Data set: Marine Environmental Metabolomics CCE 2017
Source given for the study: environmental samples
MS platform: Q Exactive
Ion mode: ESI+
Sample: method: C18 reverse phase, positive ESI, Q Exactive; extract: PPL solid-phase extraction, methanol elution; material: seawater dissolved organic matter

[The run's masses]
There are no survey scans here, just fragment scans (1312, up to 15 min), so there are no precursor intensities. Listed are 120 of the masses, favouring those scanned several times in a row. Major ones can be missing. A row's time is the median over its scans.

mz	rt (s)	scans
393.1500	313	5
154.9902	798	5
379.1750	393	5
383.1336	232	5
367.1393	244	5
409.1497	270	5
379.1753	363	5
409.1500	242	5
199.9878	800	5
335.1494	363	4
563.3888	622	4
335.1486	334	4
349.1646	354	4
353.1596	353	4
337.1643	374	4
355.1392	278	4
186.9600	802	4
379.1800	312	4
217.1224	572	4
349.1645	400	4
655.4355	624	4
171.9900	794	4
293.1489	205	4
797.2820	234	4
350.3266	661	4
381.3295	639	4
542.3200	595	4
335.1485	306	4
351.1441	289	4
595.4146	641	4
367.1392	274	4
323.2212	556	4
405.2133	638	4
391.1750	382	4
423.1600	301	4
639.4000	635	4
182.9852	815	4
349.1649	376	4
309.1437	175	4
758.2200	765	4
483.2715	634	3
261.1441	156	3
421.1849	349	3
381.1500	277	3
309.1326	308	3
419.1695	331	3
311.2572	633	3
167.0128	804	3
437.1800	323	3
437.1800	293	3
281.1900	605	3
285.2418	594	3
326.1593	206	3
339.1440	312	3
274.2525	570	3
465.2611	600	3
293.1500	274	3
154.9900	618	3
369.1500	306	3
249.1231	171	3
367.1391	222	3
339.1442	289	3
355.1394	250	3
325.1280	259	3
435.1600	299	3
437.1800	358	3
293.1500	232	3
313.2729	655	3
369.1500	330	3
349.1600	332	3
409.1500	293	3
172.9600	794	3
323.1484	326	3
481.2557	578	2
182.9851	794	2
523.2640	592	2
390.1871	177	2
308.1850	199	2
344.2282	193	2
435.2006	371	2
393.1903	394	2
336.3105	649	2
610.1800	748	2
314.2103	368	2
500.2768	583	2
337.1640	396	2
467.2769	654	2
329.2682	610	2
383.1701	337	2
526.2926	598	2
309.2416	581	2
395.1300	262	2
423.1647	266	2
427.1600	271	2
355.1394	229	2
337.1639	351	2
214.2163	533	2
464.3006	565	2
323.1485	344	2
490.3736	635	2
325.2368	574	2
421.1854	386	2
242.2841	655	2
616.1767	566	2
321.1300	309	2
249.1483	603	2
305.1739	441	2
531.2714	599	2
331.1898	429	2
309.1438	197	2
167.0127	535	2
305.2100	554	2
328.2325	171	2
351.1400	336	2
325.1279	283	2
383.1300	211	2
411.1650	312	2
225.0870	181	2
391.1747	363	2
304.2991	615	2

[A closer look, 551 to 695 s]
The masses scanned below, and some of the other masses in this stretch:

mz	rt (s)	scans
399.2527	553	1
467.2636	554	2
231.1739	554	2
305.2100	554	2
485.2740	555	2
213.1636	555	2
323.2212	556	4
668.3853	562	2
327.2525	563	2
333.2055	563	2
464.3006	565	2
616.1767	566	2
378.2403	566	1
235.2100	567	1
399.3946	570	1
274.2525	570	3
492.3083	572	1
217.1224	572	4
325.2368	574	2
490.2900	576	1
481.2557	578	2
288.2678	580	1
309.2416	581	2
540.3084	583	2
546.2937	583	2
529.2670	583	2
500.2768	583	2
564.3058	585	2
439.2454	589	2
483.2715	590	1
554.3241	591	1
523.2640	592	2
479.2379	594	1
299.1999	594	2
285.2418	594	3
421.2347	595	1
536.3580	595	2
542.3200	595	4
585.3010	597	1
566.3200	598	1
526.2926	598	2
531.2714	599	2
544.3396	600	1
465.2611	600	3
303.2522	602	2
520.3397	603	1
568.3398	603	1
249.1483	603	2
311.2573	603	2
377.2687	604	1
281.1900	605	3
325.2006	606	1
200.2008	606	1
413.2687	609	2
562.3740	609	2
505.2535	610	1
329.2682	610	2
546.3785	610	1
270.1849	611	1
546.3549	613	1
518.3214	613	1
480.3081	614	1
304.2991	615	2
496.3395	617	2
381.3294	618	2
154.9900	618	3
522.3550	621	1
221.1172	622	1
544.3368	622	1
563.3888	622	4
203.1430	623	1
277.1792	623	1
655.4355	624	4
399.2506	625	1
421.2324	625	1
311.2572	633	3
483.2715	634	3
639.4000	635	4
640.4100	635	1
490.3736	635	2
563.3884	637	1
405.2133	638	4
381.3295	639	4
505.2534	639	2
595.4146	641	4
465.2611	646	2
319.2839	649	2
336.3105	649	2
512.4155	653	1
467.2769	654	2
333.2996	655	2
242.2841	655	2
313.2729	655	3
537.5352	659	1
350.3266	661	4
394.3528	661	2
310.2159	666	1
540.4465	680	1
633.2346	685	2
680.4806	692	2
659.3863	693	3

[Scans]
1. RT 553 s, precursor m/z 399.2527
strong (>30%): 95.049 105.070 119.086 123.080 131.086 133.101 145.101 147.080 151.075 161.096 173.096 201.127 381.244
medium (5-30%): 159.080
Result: C25H35O4+; most likely C25H34O4 as [M+H]+. No structure assigned. (p = 0.75). Likely class: Prenol lipids.
Peak assignments:
  95.049 C6H7O+
  105.070 C8H9+
  119.086 C9H11+
  123.080 C8H11O+
  131.086 C10H11+
  133.101 C10H13+
  147.080 C10H11O+
  151.075 C9H11O2+
  159.080 C11H11O+
  161.096 C11H13O+
  173.096 C12H13O+
  201.127 C14H17O+

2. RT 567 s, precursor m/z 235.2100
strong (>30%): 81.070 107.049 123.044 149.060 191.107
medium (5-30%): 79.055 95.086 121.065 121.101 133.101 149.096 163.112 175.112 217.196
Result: No confident match or formula.

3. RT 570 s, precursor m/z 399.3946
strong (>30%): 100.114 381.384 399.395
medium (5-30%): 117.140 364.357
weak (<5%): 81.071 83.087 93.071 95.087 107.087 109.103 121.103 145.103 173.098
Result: C24H51N2O2+; most likely C24H50N2O2 as [M+H]+. No structure assigned. (p = 0.92). Likely class: Fatty Acyls. A better scan would help confirm this.
Peak assignments:
  364.357 C24H46NO+ (H2O + NH3 lost)
  381.384 C24H49N2O+ (H2O lost)
  399.395 C24H51N2O2+ precursor
Ranked candidates for C24H50N2O2 [M+H]+:
  25% N-(6-aminohexyl)-12-hydroxyoctadecanamide, CCCCCCC(O)CCCCCCCCCCC(=O)NCCCCCCN
  3% CCCCCCCCC(O)CCCCCCCCC(=O)NCCCCCCN (in silico)
  3% CCCCCCCCCCCCCCCC(O)CC(=O)NCCCCCCN (in silico)
  69% none of these

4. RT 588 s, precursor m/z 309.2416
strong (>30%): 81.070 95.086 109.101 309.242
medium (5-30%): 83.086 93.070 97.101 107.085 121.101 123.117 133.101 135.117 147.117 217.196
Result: Tentatively the lipid MG 16:2 (C19H34O4, [M+H-H2O]+). (p = 0.57).
Peak assignments:
  81.070 C6H9+
  83.086 C6H11+
  93.070 C7H9+
  95.086 C7H11+
  97.101 C7H13+
  107.085 C8H11+
  109.101 C8H13+
  121.101 C9H13+
  123.117 C9H15+
  133.101 C10H13+
  135.117 C10H15+
  147.117 C11H15+
  217.196 C16H25+ (C3H8O3 lost)
  309.242 C19H33O3+ precursor

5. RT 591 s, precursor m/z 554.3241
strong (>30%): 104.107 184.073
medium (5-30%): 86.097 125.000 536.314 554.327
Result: Lipid: LPC 21:6 (C29H48NO7P, [M+H]+).
Peak assignments:
  86.097 C5H12N+
  104.107 C5H14NO+
  125.000 C2H6O4P+
  184.073 C5H15NO4P+
  536.314 C29H47NO6P+ (H2O lost)
  554.327 C29H49NO7P+ precursor

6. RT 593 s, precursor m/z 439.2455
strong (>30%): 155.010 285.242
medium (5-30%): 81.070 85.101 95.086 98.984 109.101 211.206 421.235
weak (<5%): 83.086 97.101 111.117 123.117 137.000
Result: The ion is C20H40O8P+. (p = 0.97). Likely class: Glycerophospholipids.
Peak assignments:
  81.070 C6H9+
  85.101 C6H13+
  95.086 C7H11+
  98.984 H4O4P+
  109.101 C8H13+
  137.000 C3H6O4P+
  155.010 C3H8O5P+
  211.206 C14H27O+
  285.242 C17H33O3+
  421.235 C20H38O7P+ (H2O lost)

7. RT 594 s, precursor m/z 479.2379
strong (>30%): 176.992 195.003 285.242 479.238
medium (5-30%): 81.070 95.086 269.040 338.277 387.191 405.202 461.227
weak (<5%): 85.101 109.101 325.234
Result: Lipid LPG 14:0 (C20H41O9P, [M+Na]+); chains and positions are not fixed. (p = 0.90).
Peak assignments:
  81.070 C6H9+
  85.101 C6H13+
  95.086 C7H11+
  109.101 C8H13+
  176.992 C3H7NaO5P+
  195.003 C3H9NaO6P+
  269.040 C6H15NaO8P+
  285.242 C17H33O3+
  325.234 C17H34NaO4+
  387.191 C17H33NaO6P+ (C3H8O3 lost)
  405.202 C17H35NaO7P+ (C3H6O2 lost)
  461.227 C20H39NaO8P+ (H2O lost)
  479.238 C20H41NaO9P+ precursor

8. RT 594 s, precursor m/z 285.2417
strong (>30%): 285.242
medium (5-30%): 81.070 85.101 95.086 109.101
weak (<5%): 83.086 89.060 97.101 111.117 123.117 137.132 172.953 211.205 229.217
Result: The ion is C17H33O3+. (p = 1.00).
Peak assignments:
  81.070 C6H9+
  83.086 C6H11+
  85.101 C6H13+
  95.086 C7H11+
  97.101 C7H13+
  109.101 C8H13+
  111.117 C8H15+
  123.117 C9H15+
  137.132 C10H17+
  211.205 C14H27O+ (C3H6O2 lost)
  229.217 C14H29O2+ (C3H4O lost)
  285.242 C17H33O3+ precursor

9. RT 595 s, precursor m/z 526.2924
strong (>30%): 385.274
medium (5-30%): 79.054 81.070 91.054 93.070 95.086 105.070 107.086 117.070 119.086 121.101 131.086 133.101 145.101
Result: Fragments are those of a lysophosphatidylethanolamine. Mass fits LPE 22:6, C27H44NO7P, as [M+H]+.
Peak assignments:
  79.054 C6H7+
  81.070 C6H9+
  91.054 C7H7+
  93.070 C7H9+
  95.086 C7H11+
  105.070 C8H9+
  107.086 C8H11+
  117.070 C9H9+
  119.086 C9H11+
  121.101 C9H13+
  131.086 C10H11+
  133.101 C10H13+
  385.274 C25H37O3+

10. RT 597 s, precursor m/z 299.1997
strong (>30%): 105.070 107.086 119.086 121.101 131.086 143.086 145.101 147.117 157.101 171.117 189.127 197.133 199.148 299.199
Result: Precursor ion composition C20H27O2+; no structure assigned.
Peak assignments:
  105.070 C8H9+
  107.086 C8H11+
  119.086 C9H11+
  121.101 C9H13+
  131.086 C10H11+
  143.086 C11H11+
  147.117 C11H15+
  171.117 C13H15+
  189.127 C13H17O+
  197.133 C15H17+
  199.148 C15H19+
  299.199 C20H27O2+ precursor

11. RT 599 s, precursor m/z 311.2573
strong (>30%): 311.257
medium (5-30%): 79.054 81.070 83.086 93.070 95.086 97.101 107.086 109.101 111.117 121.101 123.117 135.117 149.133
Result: Precursor ion composition C19H35O3+; no structure assigned.
Peak assignments:
  79.054 C6H7+
  81.070 C6H9+
  83.086 C6H11+
  93.070 C7H9+
  95.086 C7H11+
  97.101 C7H13+
  107.086 C8H11+
  109.101 C8H13+
  111.117 C8H15+
  121.101 C9H13+
  123.117 C9H15+
  135.117 C10H15+
  149.133 C11H17+
  311.257 C19H35O3+ precursor

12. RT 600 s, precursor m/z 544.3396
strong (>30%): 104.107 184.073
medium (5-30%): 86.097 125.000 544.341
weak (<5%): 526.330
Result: lysophosphatidylcholine; LPC 20:4; C28H50NO7P; [M+H]+.
Peak assignments:
  86.097 C5H12N+
  104.107 C5H14NO+
  125.000 C2H6O4P+
  184.073 C5H15NO4P+
  544.341 C28H51NO7P+ precursor

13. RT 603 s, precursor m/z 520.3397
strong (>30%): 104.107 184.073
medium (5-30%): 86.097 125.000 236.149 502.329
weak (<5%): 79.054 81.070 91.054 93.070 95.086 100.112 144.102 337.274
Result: Level 3: LPC 18:2 | C26H50NO7P | [M+H]+. The chain is known only by its carbons and double bonds.
Peak assignments:
  86.097 C5H12N+
  104.107 C5H14NO+
  125.000 C2H6O4P+
  184.073 C5H15NO4P+
  502.329 C26H49NO6P+ (H2O lost)

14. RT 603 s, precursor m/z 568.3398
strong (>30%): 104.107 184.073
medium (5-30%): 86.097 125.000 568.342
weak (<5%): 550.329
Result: Level 3: LPC 22:6 | C30H50NO7P | [M+H]+.
Peak assignments:
  86.097 C5H12N+
  104.107 C5H14NO+
  125.000 C2H6O4P+
  184.073 C5H15NO4P+
  550.329 C30H49NO6P+ (H2O lost)
  568.342 C30H51NO7P+ precursor

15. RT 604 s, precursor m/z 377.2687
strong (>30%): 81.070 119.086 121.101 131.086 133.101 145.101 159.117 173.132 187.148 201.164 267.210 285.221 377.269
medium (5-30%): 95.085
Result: The ion is C23H37O4+. (p = 1.00).
Peak assignments:
  81.070 C6H9+
  95.085 C7H11+
  119.086 C9H11+
  121.101 C9H13+
  131.086 C10H11+
  133.101 C10H13+
  159.117 C12H15+
  173.132 C13H17+
  187.148 C14H19+
  201.164 C15H21+
  267.210 C20H27+
  285.221 C20H29O+ (C3H8O3 lost)
  377.269 C23H37O4+ precursor

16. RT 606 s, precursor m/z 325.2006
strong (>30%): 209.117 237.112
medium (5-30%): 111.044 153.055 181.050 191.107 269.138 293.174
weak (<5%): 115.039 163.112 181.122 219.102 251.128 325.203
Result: Best ion formula, uncertain: C18H29O5+. (p = 0.84).
Peak assignments:
  111.044 C6H7O2+
  153.055 C8H9O3+
  181.050 C9H9O4+
  191.107 C12H15O2+
  209.117 C12H17O3+
  237.112 C13H17O4+ (C5H12O lost)
  269.138 C14H21O5+ (C4H8 lost)
  293.174 C17H25O4+ (CH4O lost)
  325.203 C18H29O5+ precursor

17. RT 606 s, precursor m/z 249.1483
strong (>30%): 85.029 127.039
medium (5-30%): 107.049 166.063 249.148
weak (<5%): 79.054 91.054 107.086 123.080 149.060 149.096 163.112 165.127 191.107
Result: The ion is C15H21O3+. (p = 1.00).
Peak assignments:
  85.029 C4H5O2+
  107.049 C7H7O+
  107.086 C8H11+
  127.039 C6H7O3+
  149.060 C9H9O2+
  249.148 C15H21O3+ precursor

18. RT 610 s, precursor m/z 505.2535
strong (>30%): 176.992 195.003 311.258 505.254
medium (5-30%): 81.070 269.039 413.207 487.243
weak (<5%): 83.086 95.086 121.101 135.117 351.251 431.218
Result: Lipid LPG 16:1 (C22H43O9P, [M+Na]+); chains and positions are not fixed. (p = 0.99).
Peak assignments:
  81.070 C6H9+
  83.086 C6H11+
  95.086 C7H11+
  121.101 C9H13+
  135.117 C10H15+
  176.992 C3H7NaO5P+
  195.003 C3H9NaO6P+
  311.258 C19H35O3+
  351.251 C19H36NaO4+
  413.207 C19H35NaO6P+ (C3H8O3 lost)
  431.218 C19H37NaO7P+ (C3H6O2 lost)
  487.243 C22H41NaO8P+ (H2O lost)
  505.254 C22H43NaO9P+ precursor

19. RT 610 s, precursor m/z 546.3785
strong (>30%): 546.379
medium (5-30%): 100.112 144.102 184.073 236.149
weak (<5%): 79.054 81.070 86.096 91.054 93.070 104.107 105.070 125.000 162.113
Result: Level 3: LDGTS 22:6 | C32H51NO6 | [M+H]+.
Peak assignments:
  79.054 C6H7+
  81.070 C6H9+
  91.054 C7H7+
  93.070 C7H9+
  100.112 C6H14N+
  105.070 C8H9+
  144.102 C7H14NO2+
  162.113 C7H16NO3+
  236.149 C10H22NO5+
  546.379 C32H52NO6+ precursor

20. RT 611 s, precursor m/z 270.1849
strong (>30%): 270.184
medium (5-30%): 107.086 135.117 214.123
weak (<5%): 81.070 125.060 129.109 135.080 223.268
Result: Best ion formula, uncertain: C18H24NO+. (p = 0.73).
Peak assignments:
  81.070 C6H9+
  107.086 C8H11+
  135.080 C9H11O+
  135.117 C10H15+
  214.123 C14H16NO+ (C4H8 lost)
  270.184 C18H24NO+ precursor
Ranked candidates for C18H23NO [M+H]+:
  8% 5,9-dimethyl-N-phenyldeca-2,4,8-trienamide, CC(C)=CCCC(C)=CC=CC(=O)Nc1ccccc1
  7% CC1=CCCC(C)(C)C1C=CC(=O)Nc1ccccc1
  85% none of these

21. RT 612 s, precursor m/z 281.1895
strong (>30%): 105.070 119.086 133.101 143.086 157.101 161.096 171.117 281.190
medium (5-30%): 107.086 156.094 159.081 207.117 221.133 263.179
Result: The ion is C20H25O+. (p = 1.00).
Peak assignments:
  105.070 C8H9+
  107.086 C8H11+
  119.086 C9H11+
  133.101 C10H13+
  143.086 C11H11+
  156.094 C12H12+•
  159.081 C11H11O+
  161.096 C11H13O+
  171.117 C13H15+
  207.117 C16H15+ (C4H10O lost)
  221.133 C17H17+ (C3H8O lost)
  263.179 C20H23+ (H2O lost)
  281.190 C20H25O+ precursor

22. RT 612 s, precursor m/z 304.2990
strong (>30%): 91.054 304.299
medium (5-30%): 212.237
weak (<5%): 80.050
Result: The ion is C21H38N+. (p = 0.99). Likely class: Benzene and substituted derivatives.
Peak assignments:
  91.054 C7H7+
  212.237 C14H30N+ (C7H8 lost)
  304.299 C21H38N+ precursor

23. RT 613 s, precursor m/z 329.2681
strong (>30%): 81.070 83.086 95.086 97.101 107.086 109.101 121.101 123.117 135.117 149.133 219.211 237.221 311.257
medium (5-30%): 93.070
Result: The ion is C19H37O4+. (p = 1.00). Likely class: Glycerolipids.
Peak assignments:
  81.070 C6H9+
  83.086 C6H11+
  93.070 C7H9+
  95.086 C7H11+
  97.101 C7H13+
  107.086 C8H11+
  109.101 C8H13+
  121.101 C9H13+
  123.117 C9H15+
  135.117 C10H15+
  149.133 C11H17+
  219.211 C16H27+
  237.221 C16H29O+ (C3H8O3 lost)
  311.257 C19H35O3+ (H2O lost)

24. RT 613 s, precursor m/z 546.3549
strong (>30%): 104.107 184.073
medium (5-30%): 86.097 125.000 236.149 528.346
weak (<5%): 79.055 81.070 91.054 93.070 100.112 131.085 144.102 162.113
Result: lysophosphatidylcholine; LPC 20:3; C28H52NO7P; [M+H]+.
Peak assignments:
  86.097 C5H12N+
  104.107 C5H14NO+
  125.000 C2H6O4P+
  184.073 C5H15NO4P+
  528.346 C28H51NO6P+ (H2O lost)

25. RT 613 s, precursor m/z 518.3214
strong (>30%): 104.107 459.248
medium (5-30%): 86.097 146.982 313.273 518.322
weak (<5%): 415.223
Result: [M+Na]+ of LPC 16:0, C24H50NO7P; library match, given at the level the spectrum supports. (lysophosphatidylcholine).
Peak assignments:
  86.097 C5H12N+
  104.107 C5H14NO+
  146.982 C2H5NaO4P+
  313.273 C19H37O3+
  415.223 C19H37NaO6P+
  459.248 C21H41NaO7P+ (C3H9N lost)
  518.322 C24H50NNaO7P+ precursor

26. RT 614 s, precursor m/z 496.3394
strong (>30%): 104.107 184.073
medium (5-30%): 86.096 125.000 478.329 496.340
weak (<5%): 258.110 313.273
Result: Comes out with scan 25, and the two masses fit one molecule, C24H50NO7P, as [M+Na]+ there and [M+H]+ here. LPC 16:0, C24H50NO7P, [M+H]+; lysophosphatidylcholine by its class-specific fragments.
Peak assignments:
  86.096 C5H12N+
  104.107 C5H14NO+
  125.000 C2H6O4P+
  184.073 C5H15NO4P+
  478.329 C24H49NO6P+ (H2O lost)
  496.340 C24H51NO7P+ precursor

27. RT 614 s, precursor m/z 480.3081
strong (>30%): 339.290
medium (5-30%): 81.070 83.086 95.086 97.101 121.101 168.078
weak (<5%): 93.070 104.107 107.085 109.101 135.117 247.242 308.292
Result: LPE 18:1, C23H46NO7P, [M+H]+; lysophosphatidylethanolamine by its class-specific fragments.
Peak assignments:
  81.070 C6H9+
  83.086 C6H11+
  93.070 C7H9+
  95.086 C7H11+
  97.101 C7H13+
  107.085 C8H11+
  109.101 C8H13+
  121.101 C9H13+
  135.117 C10H15+
  168.078 C5H15NO3P+
  339.290 C21H39O3+

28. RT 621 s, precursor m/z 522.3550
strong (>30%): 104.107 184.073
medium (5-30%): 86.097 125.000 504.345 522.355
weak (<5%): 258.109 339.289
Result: lysophosphatidylcholine; LPC 18:1; C26H52NO7P; [M+H]+.
Peak assignments:
  86.097 C5H12N+
  104.107 C5H14NO+
  125.000 C2H6O4P+
  184.073 C5H15NO4P+
  504.345 C26H51NO6P+ (H2O lost)
  522.355 C26H53NO7P+ precursor

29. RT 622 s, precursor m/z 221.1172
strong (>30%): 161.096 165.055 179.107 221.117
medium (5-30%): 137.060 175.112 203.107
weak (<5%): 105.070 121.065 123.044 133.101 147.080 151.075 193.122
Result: The ion is C13H17O3+. (p = 1.00).
Peak assignments:
  133.101 C10H13+ (C3H4O3 lost)
  137.060 C8H9O2+ (C5H8O lost)
  161.096 C11H13O+ (C2H4O2 lost)
  165.055 C9H9O3+ (C4H8 lost)
  175.112 C12H15O+ (CH2O2 lost)
  179.107 C11H15O2+ (C2H2O lost)
  203.107 C13H15O2+ (H2O lost)
  221.117 C13H17O3+ precursor

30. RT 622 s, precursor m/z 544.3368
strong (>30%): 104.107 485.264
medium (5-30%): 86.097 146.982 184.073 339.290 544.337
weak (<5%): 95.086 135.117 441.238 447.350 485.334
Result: Appears at about the same time as scan 28, and together they fit one molecule, C26H52NO7P, as [M+H]+ there and [M+Na]+ here. C26H52NO7P, seen as [M+Na]+: LPC 18:1. Compound class: lysophosphatidylcholine.
Peak assignments:
  86.097 C5H12N+
  95.086 C7H11+
  104.107 C5H14NO+
  135.117 C10H15+
  146.982 C2H5NaO4P+
  339.290 C21H39O3+
  441.238 C21H39NaO6P+
  485.264 C23H43NaO7P+ (C3H9N lost)
  544.337 C26H52NNaO7P+ precursor

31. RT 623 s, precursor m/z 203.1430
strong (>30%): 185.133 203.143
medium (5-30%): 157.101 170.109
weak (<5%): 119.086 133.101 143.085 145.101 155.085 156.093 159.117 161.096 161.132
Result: The ion is C14H19O+. (p = 1.00).
Peak assignments:
  119.086 C9H11+ (C5H8O lost)
  161.096 C11H13O+ (C3H6 lost)
  161.132 C12H17+ (C2H2O lost)
  170.109 C13H14+•
  185.133 C14H17+ (H2O lost)
  203.143 C14H19O+ precursor

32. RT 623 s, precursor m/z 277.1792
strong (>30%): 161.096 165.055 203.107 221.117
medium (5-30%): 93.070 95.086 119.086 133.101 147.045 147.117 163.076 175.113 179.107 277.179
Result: The ion is C17H25O3+. (p = 1.00).
Peak assignments:
  93.070 C7H9+
  95.086 C7H11+
  119.086 C9H11+
  133.101 C10H13+
  147.045 C9H7O2+
  147.117 C11H15+
  161.096 C11H13O+
  163.076 C10H11O2+
  165.055 C9H9O3+
  175.113 C12H15O+
  179.107 C11H15O2+ (C6H10O lost)
  203.107 C13H15O2+ (C4H10O lost)
  221.117 C13H17O3+ (C4H8 lost)
  277.179 C17H25O3+ precursor
Ranked candidates for C17H24O3 [M+H]+:
  10% CC(C)(C)C1=CC(=CC(=O)CO)C=C(C(C)(C)C)C1=O
  90% none of these

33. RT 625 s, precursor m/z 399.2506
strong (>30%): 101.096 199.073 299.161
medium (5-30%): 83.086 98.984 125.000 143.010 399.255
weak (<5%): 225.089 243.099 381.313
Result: Neutral formula C18H39O7P ([M+H]+); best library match Tri(butoxyethyl)phosphate, SMILES CCCCOCCOP(=O)(OCCOCCCC)OCCOCCCC. Class: Organic phosphoric acids and derivatives.
Peak assignments:
  83.086 C6H11+
  98.984 H4O4P+
  101.096 C6H13O+
  125.000 C2H6O4P+
  143.010 C2H8O5P+
  199.073 C6H16O5P+
  225.089 C8H18O5P+
  243.099 C8H20O6P+
  299.161 C12H28O6P+
  399.255 C18H40O7P+ precursor

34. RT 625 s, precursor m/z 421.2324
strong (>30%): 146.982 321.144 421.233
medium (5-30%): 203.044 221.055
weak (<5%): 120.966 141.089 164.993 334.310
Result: Elutes with scan 33, and together they fit one molecule, C18H39O7P, as [M+H]+ there and [M+Na]+ here. That would make the ion C18H39NaO7P+.
Peak assignments:
  141.089 C6H14NaO2+
  146.982 C2H5NaO4P+
  203.044 C6H13NaO4P+
  221.055 C6H15NaO5P+
  321.144 C12H27NaO6P+
  421.233 C18H39NaO7P+ precursor
Ranked candidates for C18H39O7P [M+Na]+:
  17% Tri(butoxyethyl)phosphate, CCCCOCCOP(=O)(OCCOCCCC)OCCOCCCC
  83% none of these

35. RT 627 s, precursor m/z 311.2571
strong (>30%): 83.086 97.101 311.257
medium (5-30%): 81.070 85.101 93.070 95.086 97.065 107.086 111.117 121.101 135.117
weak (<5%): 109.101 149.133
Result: The ion is C19H35O3+. (p = 1.00). Likely class: Glycerolipids.
Peak assignments:
  81.070 C6H9+
  83.086 C6H11+
  85.101 C6H13+
  93.070 C7H9+
  95.086 C7H11+
  97.065 C6H9O+
  97.101 C7H13+
  107.086 C8H11+
  109.101 C8H13+
  111.117 C8H15+
  121.101 C9H13+
  135.117 C10H15+
  149.133 C11H17+
  311.257 C19H35O3+ precursor

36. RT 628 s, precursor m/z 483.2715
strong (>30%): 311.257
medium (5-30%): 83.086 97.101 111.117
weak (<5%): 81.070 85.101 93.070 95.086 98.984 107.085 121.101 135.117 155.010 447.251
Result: C22H44O9P+; most likely C22H43O9P as [M+H]+. No structure assigned. (p = 0.99). Likely class: Glycerophospholipids.
Peak assignments:
  83.086 C6H11+
  97.101 C7H13+
  111.117 C8H15+
  121.101 C9H13+
  155.010 C3H8O5P+
  311.257 C19H35O3+

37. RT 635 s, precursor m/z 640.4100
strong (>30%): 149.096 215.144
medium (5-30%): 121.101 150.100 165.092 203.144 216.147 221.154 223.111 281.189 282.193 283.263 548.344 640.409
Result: Small ions: 165.092 C10H13O2+, 149.096 C10H13O+, 121.101 C9H13+. Ranked ion formulas (unconfirmed): C40H54N3O4+ 0.20.

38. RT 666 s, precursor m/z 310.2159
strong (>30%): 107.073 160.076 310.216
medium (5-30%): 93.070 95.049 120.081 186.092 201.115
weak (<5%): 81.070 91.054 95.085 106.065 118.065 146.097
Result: C21H28NO+; most likely C21H27NO as [M+H]+. No structure assigned. (p = 0.74).
Peak assignments:
  93.070 C7H9+
  95.049 C6H7O+
  107.073 C7H9N+•
  118.065 C8H8N+
  120.081 C8H10N+
  160.076 C10H10NO+
  186.092 C12H12NO+
  201.115 C13H15NO+•
  310.216 C21H28NO+ precursor

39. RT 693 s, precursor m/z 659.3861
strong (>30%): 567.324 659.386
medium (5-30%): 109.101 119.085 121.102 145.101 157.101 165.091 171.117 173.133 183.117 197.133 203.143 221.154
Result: Small ions: 173.133 C13H17+, 171.117 C13H15+, 121.102 C9H13+, 119.085 C9H11+, 109.101 C8H13+. Ranked ion formulas (unconfirmed): C41H56O5P+ 0.20; C31H55N4O11+ 0.17.

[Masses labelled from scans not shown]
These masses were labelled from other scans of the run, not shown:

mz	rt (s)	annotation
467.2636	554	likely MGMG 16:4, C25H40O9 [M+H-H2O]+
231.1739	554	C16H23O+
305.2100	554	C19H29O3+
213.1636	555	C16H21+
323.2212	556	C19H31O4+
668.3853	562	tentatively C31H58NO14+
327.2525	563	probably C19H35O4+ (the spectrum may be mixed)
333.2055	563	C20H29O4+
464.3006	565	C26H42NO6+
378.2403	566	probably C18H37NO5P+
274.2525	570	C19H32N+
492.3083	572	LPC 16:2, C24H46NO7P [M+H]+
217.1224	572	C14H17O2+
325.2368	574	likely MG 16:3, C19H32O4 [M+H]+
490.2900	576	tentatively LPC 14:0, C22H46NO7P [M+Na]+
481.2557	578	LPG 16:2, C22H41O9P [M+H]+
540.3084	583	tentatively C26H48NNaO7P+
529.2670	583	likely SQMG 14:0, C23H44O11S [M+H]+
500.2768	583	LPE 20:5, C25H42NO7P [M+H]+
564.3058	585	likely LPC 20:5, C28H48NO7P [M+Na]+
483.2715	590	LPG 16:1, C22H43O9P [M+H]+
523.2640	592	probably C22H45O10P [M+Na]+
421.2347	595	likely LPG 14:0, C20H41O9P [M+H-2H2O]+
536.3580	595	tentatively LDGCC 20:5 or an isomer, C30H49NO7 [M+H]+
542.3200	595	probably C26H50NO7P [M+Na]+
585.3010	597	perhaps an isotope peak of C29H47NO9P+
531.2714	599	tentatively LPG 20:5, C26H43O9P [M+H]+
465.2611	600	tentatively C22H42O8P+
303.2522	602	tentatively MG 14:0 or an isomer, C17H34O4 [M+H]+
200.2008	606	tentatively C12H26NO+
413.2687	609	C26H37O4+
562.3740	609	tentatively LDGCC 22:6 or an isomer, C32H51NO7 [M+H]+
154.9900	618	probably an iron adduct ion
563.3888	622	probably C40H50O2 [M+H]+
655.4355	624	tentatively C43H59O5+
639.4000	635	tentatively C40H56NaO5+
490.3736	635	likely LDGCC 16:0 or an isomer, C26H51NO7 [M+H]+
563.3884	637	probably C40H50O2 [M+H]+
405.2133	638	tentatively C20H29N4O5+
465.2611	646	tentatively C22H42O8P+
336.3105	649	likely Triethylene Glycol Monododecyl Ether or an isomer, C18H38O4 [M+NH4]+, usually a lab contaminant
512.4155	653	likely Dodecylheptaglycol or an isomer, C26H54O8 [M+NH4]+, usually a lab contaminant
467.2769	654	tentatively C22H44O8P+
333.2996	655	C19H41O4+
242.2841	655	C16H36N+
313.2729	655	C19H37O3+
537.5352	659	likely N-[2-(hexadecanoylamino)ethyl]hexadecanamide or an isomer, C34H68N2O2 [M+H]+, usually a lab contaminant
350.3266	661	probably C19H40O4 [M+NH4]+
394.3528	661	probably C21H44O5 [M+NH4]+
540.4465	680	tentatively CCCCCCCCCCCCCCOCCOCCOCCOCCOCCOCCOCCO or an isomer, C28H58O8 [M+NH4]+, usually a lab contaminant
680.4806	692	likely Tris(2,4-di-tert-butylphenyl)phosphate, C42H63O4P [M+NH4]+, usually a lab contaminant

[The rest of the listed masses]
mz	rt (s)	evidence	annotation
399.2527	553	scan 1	probably C25H34O4 [M+H]+
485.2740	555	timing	probably [M+H]+ of the molecule that gives 467.2636 (likely MGMG 16:4)
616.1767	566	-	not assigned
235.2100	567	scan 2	not assigned
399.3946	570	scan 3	probably C24H50N2O2 [M+H]+
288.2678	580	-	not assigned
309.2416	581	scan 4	tentatively MG 16:2, C19H34O4 [M+H-H2O]+
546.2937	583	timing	probably [M+NH4]+ of the molecule that gives 529.2670 (likely SQMG 14:0)
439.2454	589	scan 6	C20H40O8P+
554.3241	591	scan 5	LPC 21:6, C29H48NO7P [M+H]+
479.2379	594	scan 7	LPG 14:0, C20H41O9P [M+Na]+
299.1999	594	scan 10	C20H27O2+
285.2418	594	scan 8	C17H33O3+
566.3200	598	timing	probably [M+Na]+ of the molecule that gives 544.3396 (LPC 20:4)
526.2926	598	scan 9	LPE 22:6, C27H44NO7P [M+H]+
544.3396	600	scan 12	LPC 20:4, C28H50NO7P [M+H]+
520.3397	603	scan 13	LPC 18:2, C26H50NO7P [M+H]+
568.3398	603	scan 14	LPC 22:6, C30H50NO7P [M+H]+
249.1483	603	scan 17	C15H21O3+
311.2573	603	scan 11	C19H35O3+
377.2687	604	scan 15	C23H37O4+
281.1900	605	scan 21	C20H25O+
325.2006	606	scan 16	tentatively C18H29O5+
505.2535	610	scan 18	LPG 16:1, C22H43O9P [M+Na]+
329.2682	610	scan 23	C19H37O4+
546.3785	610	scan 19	LDGTS 22:6, C32H51NO6 [M+H]+
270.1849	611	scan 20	tentatively C18H24NO+
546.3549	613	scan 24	LPC 20:3, C28H52NO7P [M+H]+
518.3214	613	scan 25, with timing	probably [M+Na]+ of the molecule that gives 496.3395 (LPC 16:0)
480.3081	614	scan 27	LPE 18:1, C23H46NO7P [M+H]+
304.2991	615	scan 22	C21H38N+
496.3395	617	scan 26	LPC 16:0, C24H50NO7P [M+H]+
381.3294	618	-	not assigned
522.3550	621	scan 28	LPC 18:1, C26H52NO7P [M+H]+
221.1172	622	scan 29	C13H17O3+
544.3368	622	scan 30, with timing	probably [M+Na]+ of the molecule that gives 522.3550 (LPC 18:1)
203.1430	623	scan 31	C14H19O+
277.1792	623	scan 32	C17H25O3+
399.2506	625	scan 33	putatively Tri(butoxyethyl)phosphate, C18H39O7P [M+H]+, usually a lab contaminant
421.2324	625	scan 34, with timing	probably [M+Na]+ of the molecule that gives 399.2506 (putatively Tri(butoxyethyl)phosphate), usually a lab contaminant
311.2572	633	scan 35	C19H35O3+
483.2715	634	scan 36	probably C22H43O9P [M+H]+
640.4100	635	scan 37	not assigned
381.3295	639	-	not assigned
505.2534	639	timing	probably [M+Na]+ of the molecule that gives 483.2715 (C22H43O9P)
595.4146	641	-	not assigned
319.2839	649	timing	probably [M+H]+ of the molecule that gives 336.3105 (likely Triethylene Glycol Monododecyl Ether or an isomer), usually a lab contaminant
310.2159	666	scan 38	probably C21H27NO [M+H]+
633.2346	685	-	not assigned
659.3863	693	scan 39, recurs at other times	not assigned (perhaps background, or a peak's tail)

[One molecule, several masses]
- At 554 s, 2 masses probably come from one molecule, likely MGMG 16:4 (C25H40O9): 467.2636 [M+H-H2O]+ and 485.2740 [M+H]+.
- At 583 s, 2 masses probably come from one molecule, likely SQMG 14:0 (C23H44O11S): 529.2670 [M+H]+ and 546.2937 [M+NH4]+.
- At 600 s, 2 masses probably come from one molecule, LPC 20:4 (C28H50NO7P): 544.3396 [M+H]+ and 566.3200 [M+Na]+.
- At 617 s, 2 masses probably come from one molecule, LPC 16:0 (C24H50NO7P): 496.3395 [M+H]+ and 518.3214 [M+Na]+.
- At 621 s, 2 masses probably come from one molecule, LPC 18:1 (C26H52NO7P): 522.3550 [M+H]+ and 544.3368 [M+Na]+.
- At 625 s, 2 masses probably come from one molecule, putatively Tri(butoxyethyl)phosphate (C18H39O7P), usually a lab contaminant: 399.2506 [M+H]+ and 421.2324 [M+Na]+.
- At 634 s, 2 masses probably come from one molecule, C22H43O9P: 483.2715 [M+H]+ and 505.2534 [M+Na]+.
- At 649 s, 2 masses probably come from one molecule, likely Triethylene Glycol Monododecyl Ether or an isomer (C18H38O4), usually a lab contaminant: 336.3105 [M+NH4]+ and 319.2839 [M+H]+.